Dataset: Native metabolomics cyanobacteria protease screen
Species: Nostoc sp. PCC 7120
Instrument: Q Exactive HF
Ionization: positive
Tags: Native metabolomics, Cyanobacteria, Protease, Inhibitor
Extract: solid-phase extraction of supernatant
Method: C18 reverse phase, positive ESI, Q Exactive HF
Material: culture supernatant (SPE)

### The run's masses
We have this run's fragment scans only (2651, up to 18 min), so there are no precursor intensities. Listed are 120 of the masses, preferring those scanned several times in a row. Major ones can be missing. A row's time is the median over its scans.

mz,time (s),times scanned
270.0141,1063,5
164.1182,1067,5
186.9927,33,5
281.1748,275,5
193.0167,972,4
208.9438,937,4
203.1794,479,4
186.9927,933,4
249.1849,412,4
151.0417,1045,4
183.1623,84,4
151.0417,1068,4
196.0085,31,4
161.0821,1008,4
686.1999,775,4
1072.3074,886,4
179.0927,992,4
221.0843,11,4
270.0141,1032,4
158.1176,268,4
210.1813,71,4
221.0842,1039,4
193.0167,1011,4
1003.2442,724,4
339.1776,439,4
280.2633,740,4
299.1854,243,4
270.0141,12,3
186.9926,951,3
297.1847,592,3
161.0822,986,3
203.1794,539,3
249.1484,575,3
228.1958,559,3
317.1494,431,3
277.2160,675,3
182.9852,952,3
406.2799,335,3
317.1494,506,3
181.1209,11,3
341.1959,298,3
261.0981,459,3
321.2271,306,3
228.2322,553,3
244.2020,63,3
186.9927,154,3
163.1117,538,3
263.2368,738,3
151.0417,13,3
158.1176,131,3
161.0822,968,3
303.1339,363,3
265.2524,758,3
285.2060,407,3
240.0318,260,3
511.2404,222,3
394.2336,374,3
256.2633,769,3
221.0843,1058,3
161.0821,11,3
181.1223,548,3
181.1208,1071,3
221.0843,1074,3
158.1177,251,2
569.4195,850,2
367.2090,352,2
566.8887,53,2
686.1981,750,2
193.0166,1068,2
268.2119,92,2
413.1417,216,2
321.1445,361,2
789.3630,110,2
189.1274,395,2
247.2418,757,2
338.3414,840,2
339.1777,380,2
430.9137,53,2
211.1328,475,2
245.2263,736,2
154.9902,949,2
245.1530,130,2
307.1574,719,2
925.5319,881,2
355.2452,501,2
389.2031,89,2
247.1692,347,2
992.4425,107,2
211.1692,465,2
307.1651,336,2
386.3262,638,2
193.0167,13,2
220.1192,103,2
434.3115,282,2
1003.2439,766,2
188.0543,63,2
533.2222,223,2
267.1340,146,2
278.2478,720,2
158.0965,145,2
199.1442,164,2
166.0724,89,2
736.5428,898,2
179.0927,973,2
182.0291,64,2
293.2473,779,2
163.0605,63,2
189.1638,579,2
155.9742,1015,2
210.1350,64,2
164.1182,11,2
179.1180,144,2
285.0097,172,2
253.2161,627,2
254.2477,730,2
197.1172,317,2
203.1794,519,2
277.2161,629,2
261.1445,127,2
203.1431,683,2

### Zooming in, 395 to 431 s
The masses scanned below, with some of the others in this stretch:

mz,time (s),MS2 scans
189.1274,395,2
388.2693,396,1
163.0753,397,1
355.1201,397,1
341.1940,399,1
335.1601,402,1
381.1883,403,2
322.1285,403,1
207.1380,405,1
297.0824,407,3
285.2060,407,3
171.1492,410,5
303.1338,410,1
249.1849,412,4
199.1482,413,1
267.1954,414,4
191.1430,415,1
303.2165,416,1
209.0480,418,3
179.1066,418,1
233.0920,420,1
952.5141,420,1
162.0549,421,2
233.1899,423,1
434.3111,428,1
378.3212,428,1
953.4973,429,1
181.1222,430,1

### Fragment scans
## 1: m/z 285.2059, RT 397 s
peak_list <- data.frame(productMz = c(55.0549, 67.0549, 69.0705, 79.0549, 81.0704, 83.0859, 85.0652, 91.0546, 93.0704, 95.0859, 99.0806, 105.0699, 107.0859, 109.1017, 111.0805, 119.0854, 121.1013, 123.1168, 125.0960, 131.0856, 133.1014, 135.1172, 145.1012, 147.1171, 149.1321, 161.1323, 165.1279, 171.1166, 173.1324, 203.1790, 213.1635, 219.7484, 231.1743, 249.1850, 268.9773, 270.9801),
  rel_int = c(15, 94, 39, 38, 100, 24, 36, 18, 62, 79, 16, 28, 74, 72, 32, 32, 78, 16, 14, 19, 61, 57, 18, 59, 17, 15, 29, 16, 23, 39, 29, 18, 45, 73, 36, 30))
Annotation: The ion is C16H29O4+. (p = 1.00).
Assigned peaks:
  55.0549 C4H7+
  67.0549 C5H7+
  69.0705 C5H9+
  79.0549 C6H7+
  81.0704 C6H9+
  83.0859 C6H11+
  85.0652 C5H9O+
  91.0546 C7H7+
  93.0704 C7H9+
  95.0859 C7H11+
  99.0806 C6H11O+
  105.0699 C8H9+
  107.0859 C8H11+
  109.1017 C8H13+
  111.0805 C7H11O+
  119.0854 C9H11+
  121.1013 C9H13+
  123.1168 C9H15+
  125.0960 C8H13O+
  131.0856 C10H11+
  133.1014 C10H13+
  135.1172 C10H15+
  145.1012 C11H13+
  147.1171 C11H15+
  149.1321 C11H17+
  165.1279 C11H17O+
  171.1166 C13H15+
  173.1324 C13H17+
  203.1790 C15H23+
  213.1635 C16H21+
  231.1743 C16H23O+ loss of 3 H2O
  249.1850 C16H25O2+ loss of 2 H2O

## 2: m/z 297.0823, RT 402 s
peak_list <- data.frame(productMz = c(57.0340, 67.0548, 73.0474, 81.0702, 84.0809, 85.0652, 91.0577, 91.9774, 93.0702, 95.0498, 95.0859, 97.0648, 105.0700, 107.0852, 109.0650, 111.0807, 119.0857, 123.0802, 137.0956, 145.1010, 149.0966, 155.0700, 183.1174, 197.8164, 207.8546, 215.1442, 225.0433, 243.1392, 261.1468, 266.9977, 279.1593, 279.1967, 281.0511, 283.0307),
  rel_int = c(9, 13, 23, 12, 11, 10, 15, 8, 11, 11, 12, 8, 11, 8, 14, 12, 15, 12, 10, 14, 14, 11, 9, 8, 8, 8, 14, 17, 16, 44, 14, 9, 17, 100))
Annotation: Fragments with one fitting formula: 97.0648 C6H9O+, 95.0859 C7H11+, 95.0498 C6H7O+, 93.0702 C7H9+, 85.0652 C5H9O+, 84.0809 C5H10N+, 81.0702 C6H9+, 67.0548 C5H7+, 57.0340 C3H5O+.

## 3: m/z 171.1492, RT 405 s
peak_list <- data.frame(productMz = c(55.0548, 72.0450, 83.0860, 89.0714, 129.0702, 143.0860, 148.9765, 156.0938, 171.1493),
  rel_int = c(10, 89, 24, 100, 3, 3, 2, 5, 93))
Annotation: Likely formula C9H18N2O ([M+H]+, ion C9H19N2O+). (p = 0.90).
Structure candidates for C9H18N2O [M+H]+, most likely first:
  3-Cyclohexyl-1,1-dimethylurea, CN(C)C(=O)NC1CCCCC1 0.28
  something else 0.72
Assigned peaks:
  55.0548 C4H7+
  72.0450 C3H6NO+ loss of C6H13N
  83.0860 C6H11+ loss of C3H8N2O
  89.0714 C3H9N2O+ loss of C6H10
  171.1493 precursor

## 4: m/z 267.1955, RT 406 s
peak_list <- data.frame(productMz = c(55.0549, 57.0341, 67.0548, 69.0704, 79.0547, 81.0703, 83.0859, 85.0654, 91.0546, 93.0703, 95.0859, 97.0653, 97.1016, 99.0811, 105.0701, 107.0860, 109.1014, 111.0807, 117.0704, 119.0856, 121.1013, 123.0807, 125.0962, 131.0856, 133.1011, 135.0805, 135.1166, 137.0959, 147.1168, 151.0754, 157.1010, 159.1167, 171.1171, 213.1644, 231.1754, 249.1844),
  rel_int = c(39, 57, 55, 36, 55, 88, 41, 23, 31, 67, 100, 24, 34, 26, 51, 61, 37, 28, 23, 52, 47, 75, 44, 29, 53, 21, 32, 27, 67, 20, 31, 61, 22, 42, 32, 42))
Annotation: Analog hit: FA 18:2;O3 | [M+H-2H2O]+ | delta -26.0157 | -C2H2. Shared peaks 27, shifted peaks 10. That gives C16H27O3+. The scaffold is a hypothesis.
Assigned peaks:
  55.0549 C4H7+
  67.0548 C5H7+
  69.0704 C5H9+
  79.0547 C6H7+
  81.0703 C6H9+
  83.0859 C6H11+
  91.0546 C7H7+
  93.0703 C7H9+
  95.0859 C7H11+
  97.0653 C6H9O+
  97.1016 C7H13+
  99.0811 C6H11O+
  105.0701 C8H9+
  107.0860 C8H11+
  109.1014 C8H13+
  111.0807 C7H11O+
  117.0704 C9H9+
  119.0856 C9H11+
  121.1013 C9H13+
  123.0807 C8H11O+
  125.0962 C8H13O+
  131.0856 C10H11+
  133.1011 C10H13+
  135.0805 C9H11O+
  135.1166 C10H15+
  137.0959 C9H13O+
  147.1168 C11H15+
  171.1171 C13H15+
  213.1644 C16H21+ loss of 3 H2O
  231.1754 C16H23O+ loss of 2 H2O

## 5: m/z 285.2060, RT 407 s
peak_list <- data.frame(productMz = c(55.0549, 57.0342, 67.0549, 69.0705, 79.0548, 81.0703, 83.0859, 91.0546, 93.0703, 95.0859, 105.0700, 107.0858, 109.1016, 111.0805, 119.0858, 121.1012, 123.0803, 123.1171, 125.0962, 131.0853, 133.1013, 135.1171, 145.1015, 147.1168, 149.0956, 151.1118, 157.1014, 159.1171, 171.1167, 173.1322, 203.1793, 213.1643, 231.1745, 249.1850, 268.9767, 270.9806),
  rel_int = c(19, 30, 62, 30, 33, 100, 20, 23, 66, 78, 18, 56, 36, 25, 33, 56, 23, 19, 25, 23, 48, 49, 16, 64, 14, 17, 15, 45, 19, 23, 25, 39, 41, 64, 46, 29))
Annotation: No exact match. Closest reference: FA 18:2;O3 ([M+H-H2O]+ 311.2217), shifted by -26.0157 (-C2H2). 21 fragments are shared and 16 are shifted. Ion formula C16H29O4+. The link is tentative.
Assigned peaks:
  55.0549 C4H7+
  57.0342 C3H5O+
  67.0549 C5H7+
  69.0705 C5H9+
  79.0548 C6H7+
  81.0703 C6H9+
  83.0859 C6H11+
  91.0546 C7H7+
  93.0703 C7H9+
  95.0859 C7H11+
  105.0700 C8H9+
  107.0858 C8H11+
  109.1016 C8H13+
  111.0805 C7H11O+
  119.0858 C9H11+
  121.1012 C9H13+
  123.0803 C8H11O+
  123.1171 C9H15+
  125.0962 C8H13O+
  131.0853 C10H11+
  133.1013 C10H13+
  135.1171 C10H15+
  145.1015 C11H13+
  147.1168 C11H15+
  149.0956 C10H13O+
  151.1118 C10H15O+
  171.1167 C13H15+
  173.1322 C13H17+
  203.1793 C15H23+
  213.1643 C16H21+
  231.1745 C16H23O+ loss of 3 H2O
  249.1850 C16H25O2+ loss of 2 H2O

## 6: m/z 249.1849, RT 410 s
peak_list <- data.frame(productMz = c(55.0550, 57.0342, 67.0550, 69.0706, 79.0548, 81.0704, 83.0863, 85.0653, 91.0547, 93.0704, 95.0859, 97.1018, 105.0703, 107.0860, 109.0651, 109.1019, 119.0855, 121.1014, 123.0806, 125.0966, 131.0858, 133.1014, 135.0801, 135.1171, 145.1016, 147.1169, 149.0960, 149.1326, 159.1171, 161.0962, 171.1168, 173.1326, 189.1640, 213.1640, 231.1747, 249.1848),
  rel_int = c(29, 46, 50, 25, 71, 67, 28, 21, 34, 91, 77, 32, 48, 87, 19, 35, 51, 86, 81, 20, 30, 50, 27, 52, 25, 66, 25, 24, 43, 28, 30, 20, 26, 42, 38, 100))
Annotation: The ion is C16H25O2+. (p = 1.00).
Assigned peaks:
  55.0550 C4H7+
  57.0342 C3H5O+
  67.0550 C5H7+
  69.0706 C5H9+
  79.0548 C6H7+
  81.0704 C6H9+
  83.0863 C6H11+
  85.0653 C5H9O+
  91.0547 C7H7+
  93.0704 C7H9+
  95.0859 C7H11+
  97.1018 C7H13+
  105.0703 C8H9+
  107.0860 C8H11+
  109.0651 C7H9O+
  109.1019 C8H13+
  119.0855 C9H11+
  121.1014 C9H13+
  123.0806 C8H11O+
  125.0966 C8H13O+
  131.0858 C10H11+
  133.1014 C10H13+
  135.0801 C9H11O+
  135.1171 C10H15+
  145.1016 C11H13+
  147.1169 C11H15+
  149.0960 C10H13O+
  149.1326 C11H17+
  159.1171 C12H15+ loss of C4H10O2
  161.0962 C11H13O+ loss of C5H12O
  171.1168 C13H15+
  173.1326 C13H17+ loss of C3H8O2
  189.1640 C14H21+ loss of C2H4O2
  213.1640 C16H21+ loss of 2 H2O
  231.1747 C16H23O+ loss of H2O
  249.1848 precursor

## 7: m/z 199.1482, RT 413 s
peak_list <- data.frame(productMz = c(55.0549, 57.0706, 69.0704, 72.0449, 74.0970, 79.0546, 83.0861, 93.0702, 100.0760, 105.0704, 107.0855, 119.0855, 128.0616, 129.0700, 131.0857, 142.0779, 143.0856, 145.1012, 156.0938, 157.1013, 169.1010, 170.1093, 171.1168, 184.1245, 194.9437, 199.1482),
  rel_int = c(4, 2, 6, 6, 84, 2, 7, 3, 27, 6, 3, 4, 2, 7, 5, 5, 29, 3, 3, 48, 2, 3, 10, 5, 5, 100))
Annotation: Best ion formula, uncertain: C15H19+.

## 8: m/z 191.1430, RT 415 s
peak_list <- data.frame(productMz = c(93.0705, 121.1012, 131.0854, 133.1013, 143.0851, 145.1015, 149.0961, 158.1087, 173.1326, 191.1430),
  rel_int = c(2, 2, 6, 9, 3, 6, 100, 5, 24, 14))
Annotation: The ion is C13H19O+. A better scan would help confirm this. (p = 0.98).
Assigned peaks:
  131.0854 C10H11+ loss of C3H8O
  133.1013 C10H13+ loss of C3H6O
  145.1015 C11H13+ loss of C2H6O
  149.0961 C10H13O+ loss of C3H6
  173.1326 C13H17+ loss of H2O
  191.1430 precursor

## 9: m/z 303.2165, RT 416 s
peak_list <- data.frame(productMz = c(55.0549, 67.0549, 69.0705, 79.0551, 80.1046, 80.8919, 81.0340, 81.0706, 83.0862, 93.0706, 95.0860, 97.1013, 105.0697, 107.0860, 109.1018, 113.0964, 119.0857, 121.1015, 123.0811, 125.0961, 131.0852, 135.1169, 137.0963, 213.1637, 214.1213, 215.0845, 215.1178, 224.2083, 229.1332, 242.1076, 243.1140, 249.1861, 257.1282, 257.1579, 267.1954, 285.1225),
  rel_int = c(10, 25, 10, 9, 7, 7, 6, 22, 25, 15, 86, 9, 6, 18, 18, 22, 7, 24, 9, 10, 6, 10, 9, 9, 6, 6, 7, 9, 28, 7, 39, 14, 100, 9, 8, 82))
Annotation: Best ion formula, uncertain: C16H31O5+. (p = 0.60).
Assigned peaks:
  55.0549 C4H7+
  67.0549 C5H7+
  69.0705 C5H9+
  79.0551 C6H7+
  81.0340 C5H5O+
  81.0706 C6H9+
  83.0862 C6H11+
  93.0706 C7H9+
  95.0860 C7H11+
  97.1013 C7H13+
  105.0697 C8H9+
  107.0860 C8H11+
  109.1018 C8H13+
  113.0964 C7H13O+
  119.0857 C9H11+
  121.1015 C9H13+
  123.0811 C8H11O+
  125.0961 C8H13O+
  131.0852 C10H11+
  135.1169 C10H15+
  137.0963 C9H13O+
  213.1637 C16H21+
  249.1861 C16H25O2+ loss of 3 H2O
  267.1954 C16H27O3+ loss of 2 H2O

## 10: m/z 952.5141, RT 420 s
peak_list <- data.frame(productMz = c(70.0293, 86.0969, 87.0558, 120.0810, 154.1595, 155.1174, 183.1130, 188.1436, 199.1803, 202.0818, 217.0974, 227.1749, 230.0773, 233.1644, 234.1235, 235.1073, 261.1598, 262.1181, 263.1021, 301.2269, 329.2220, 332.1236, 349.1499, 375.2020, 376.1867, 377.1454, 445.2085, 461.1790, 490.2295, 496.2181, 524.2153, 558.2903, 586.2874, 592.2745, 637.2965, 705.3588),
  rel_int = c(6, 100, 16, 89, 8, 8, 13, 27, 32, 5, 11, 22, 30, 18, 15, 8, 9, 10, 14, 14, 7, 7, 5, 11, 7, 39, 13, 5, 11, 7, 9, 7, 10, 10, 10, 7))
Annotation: Fragments with one fitting formula: 154.1595 C10H20N+, 120.0810 C8H10N+, 87.0558 C3H7N2O+, 86.0969 C5H12N+, 70.0293 C3H4NO+. Possible markers: 120.0810 (phenylalanine immonium), 86.0969 (leucine or isoleucine immonium).

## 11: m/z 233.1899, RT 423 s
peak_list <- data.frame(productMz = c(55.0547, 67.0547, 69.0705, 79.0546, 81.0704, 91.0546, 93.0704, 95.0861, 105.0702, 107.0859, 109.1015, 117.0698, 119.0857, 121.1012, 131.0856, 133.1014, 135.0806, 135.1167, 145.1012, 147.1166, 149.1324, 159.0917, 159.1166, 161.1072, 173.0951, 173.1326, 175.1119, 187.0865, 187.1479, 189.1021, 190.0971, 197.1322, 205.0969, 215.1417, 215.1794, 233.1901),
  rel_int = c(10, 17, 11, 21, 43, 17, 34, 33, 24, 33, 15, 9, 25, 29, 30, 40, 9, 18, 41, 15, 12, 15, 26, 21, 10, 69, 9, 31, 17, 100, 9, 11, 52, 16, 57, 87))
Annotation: The ion is C16H25O+. (p = 1.00).
Assigned peaks:
  55.0547 C4H7+
  67.0547 C5H7+
  69.0705 C5H9+
  79.0546 C6H7+
  81.0704 C6H9+
  91.0546 C7H7+
  93.0704 C7H9+
  95.0861 C7H11+
  105.0702 C8H9+
  107.0859 C8H11+
  109.1015 C8H13+
  117.0698 C9H9+
  119.0857 C9H11+
  121.1012 C9H13+
  131.0856 C10H11+
  133.1014 C10H13+
  135.0806 C9H11O+ loss of C7H14
  135.1167 C10H15+ loss of C6H10O
  145.1012 C11H13+ loss of C5H12O
  147.1166 C11H15+ loss of C5H10O
  149.1324 C11H17+ loss of C5H8O
  159.1166 C12H15+ loss of C4H10O
  173.1326 C13H17+ loss of C3H8O
  175.1119 C12H15O+ loss of C4H10
  187.1479 C14H19+ loss of C2H6O
  215.1794 C16H23+ loss of H2O
  233.1901 precursor

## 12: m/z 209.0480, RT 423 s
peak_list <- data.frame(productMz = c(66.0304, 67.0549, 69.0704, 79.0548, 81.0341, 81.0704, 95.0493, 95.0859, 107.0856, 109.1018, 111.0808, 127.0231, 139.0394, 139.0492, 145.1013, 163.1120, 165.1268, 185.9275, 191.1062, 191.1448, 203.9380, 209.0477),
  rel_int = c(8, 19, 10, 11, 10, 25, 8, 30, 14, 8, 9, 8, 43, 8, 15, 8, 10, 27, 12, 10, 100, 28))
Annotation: Likely inorganic or metal-containing ion. A better scan would help confirm this. (p = 0.78)

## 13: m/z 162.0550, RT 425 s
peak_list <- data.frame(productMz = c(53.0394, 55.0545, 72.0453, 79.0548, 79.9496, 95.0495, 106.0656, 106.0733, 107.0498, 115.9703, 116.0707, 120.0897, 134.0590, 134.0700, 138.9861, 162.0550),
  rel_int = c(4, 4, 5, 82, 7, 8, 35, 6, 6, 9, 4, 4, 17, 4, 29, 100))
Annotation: The ion is C9H8NO2+. (p = 1.00).
Assigned peaks:
  53.0394 C4H5+
  79.0548 C6H7+ loss of C3HNO2
  95.0495 C6H7O+ loss of C3HNO
  106.0656 C7H8N+ loss of C2O2
  107.0498 C7H7O+ loss of C2HNO
  162.0550 precursor

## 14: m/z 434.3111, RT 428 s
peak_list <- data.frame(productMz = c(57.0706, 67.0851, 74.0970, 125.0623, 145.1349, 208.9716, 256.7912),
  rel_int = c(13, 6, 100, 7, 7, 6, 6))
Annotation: Best ion formula, uncertain: C22H44NO7+. (p = 0.71).
Assigned peaks:
  57.0706 C4H9+
  74.0970 C4H12N+

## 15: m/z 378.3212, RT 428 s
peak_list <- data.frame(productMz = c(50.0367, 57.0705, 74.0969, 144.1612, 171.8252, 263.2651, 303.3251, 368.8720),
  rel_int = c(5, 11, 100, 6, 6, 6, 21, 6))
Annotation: Best ion formula, uncertain: C20H44NO5+. A better scan would help confirm this. (p = 0.70).
Assigned peaks:
  57.0705 C4H9+
  74.0969 C4H12N+

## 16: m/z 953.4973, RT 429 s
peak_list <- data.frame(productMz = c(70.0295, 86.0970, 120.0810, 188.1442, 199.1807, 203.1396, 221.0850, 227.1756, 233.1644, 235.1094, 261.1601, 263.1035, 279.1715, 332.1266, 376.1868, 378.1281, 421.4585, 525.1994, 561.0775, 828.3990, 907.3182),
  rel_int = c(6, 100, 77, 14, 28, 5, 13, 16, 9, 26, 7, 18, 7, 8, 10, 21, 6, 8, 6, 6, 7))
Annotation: Fragments with one fitting formula: 120.0810 C8H10N+, 86.0970 C5H12N+. Possible markers: 120.0810 (phenylalanine immonium), 86.0970 (leucine or isoleucine immonium).

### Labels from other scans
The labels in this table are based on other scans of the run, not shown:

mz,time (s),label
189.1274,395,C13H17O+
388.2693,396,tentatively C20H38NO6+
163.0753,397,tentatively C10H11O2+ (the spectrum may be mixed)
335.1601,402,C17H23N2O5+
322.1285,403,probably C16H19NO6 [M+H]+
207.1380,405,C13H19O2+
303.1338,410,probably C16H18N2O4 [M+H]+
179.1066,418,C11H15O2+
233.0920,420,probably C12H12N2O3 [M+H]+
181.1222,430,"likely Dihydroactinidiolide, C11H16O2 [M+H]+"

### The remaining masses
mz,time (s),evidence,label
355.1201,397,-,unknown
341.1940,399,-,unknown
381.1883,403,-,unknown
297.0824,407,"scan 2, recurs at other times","unknown (perhaps background, or a peak's tail)"
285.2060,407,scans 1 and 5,C16H29O4+
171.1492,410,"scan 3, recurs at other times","probably C9H18N2O [M+H]+ (perhaps background, or a peak's tail)"
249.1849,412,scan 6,C16H25O2+
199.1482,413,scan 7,tentatively C15H19+
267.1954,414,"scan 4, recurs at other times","C16H27O3+ (perhaps background, or a peak's tail)"
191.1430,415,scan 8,probably C13H19O+
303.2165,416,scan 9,tentatively C16H31O5+
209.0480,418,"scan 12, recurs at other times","probably an inorganic or metal-containing ion (perhaps background, or a peak's tail)"
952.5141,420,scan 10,unknown
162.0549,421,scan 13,C9H8NO2+
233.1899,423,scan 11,C16H25O+
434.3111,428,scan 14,tentatively C22H44NO7+
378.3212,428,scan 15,tentatively C20H44NO5+
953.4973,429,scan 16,unknown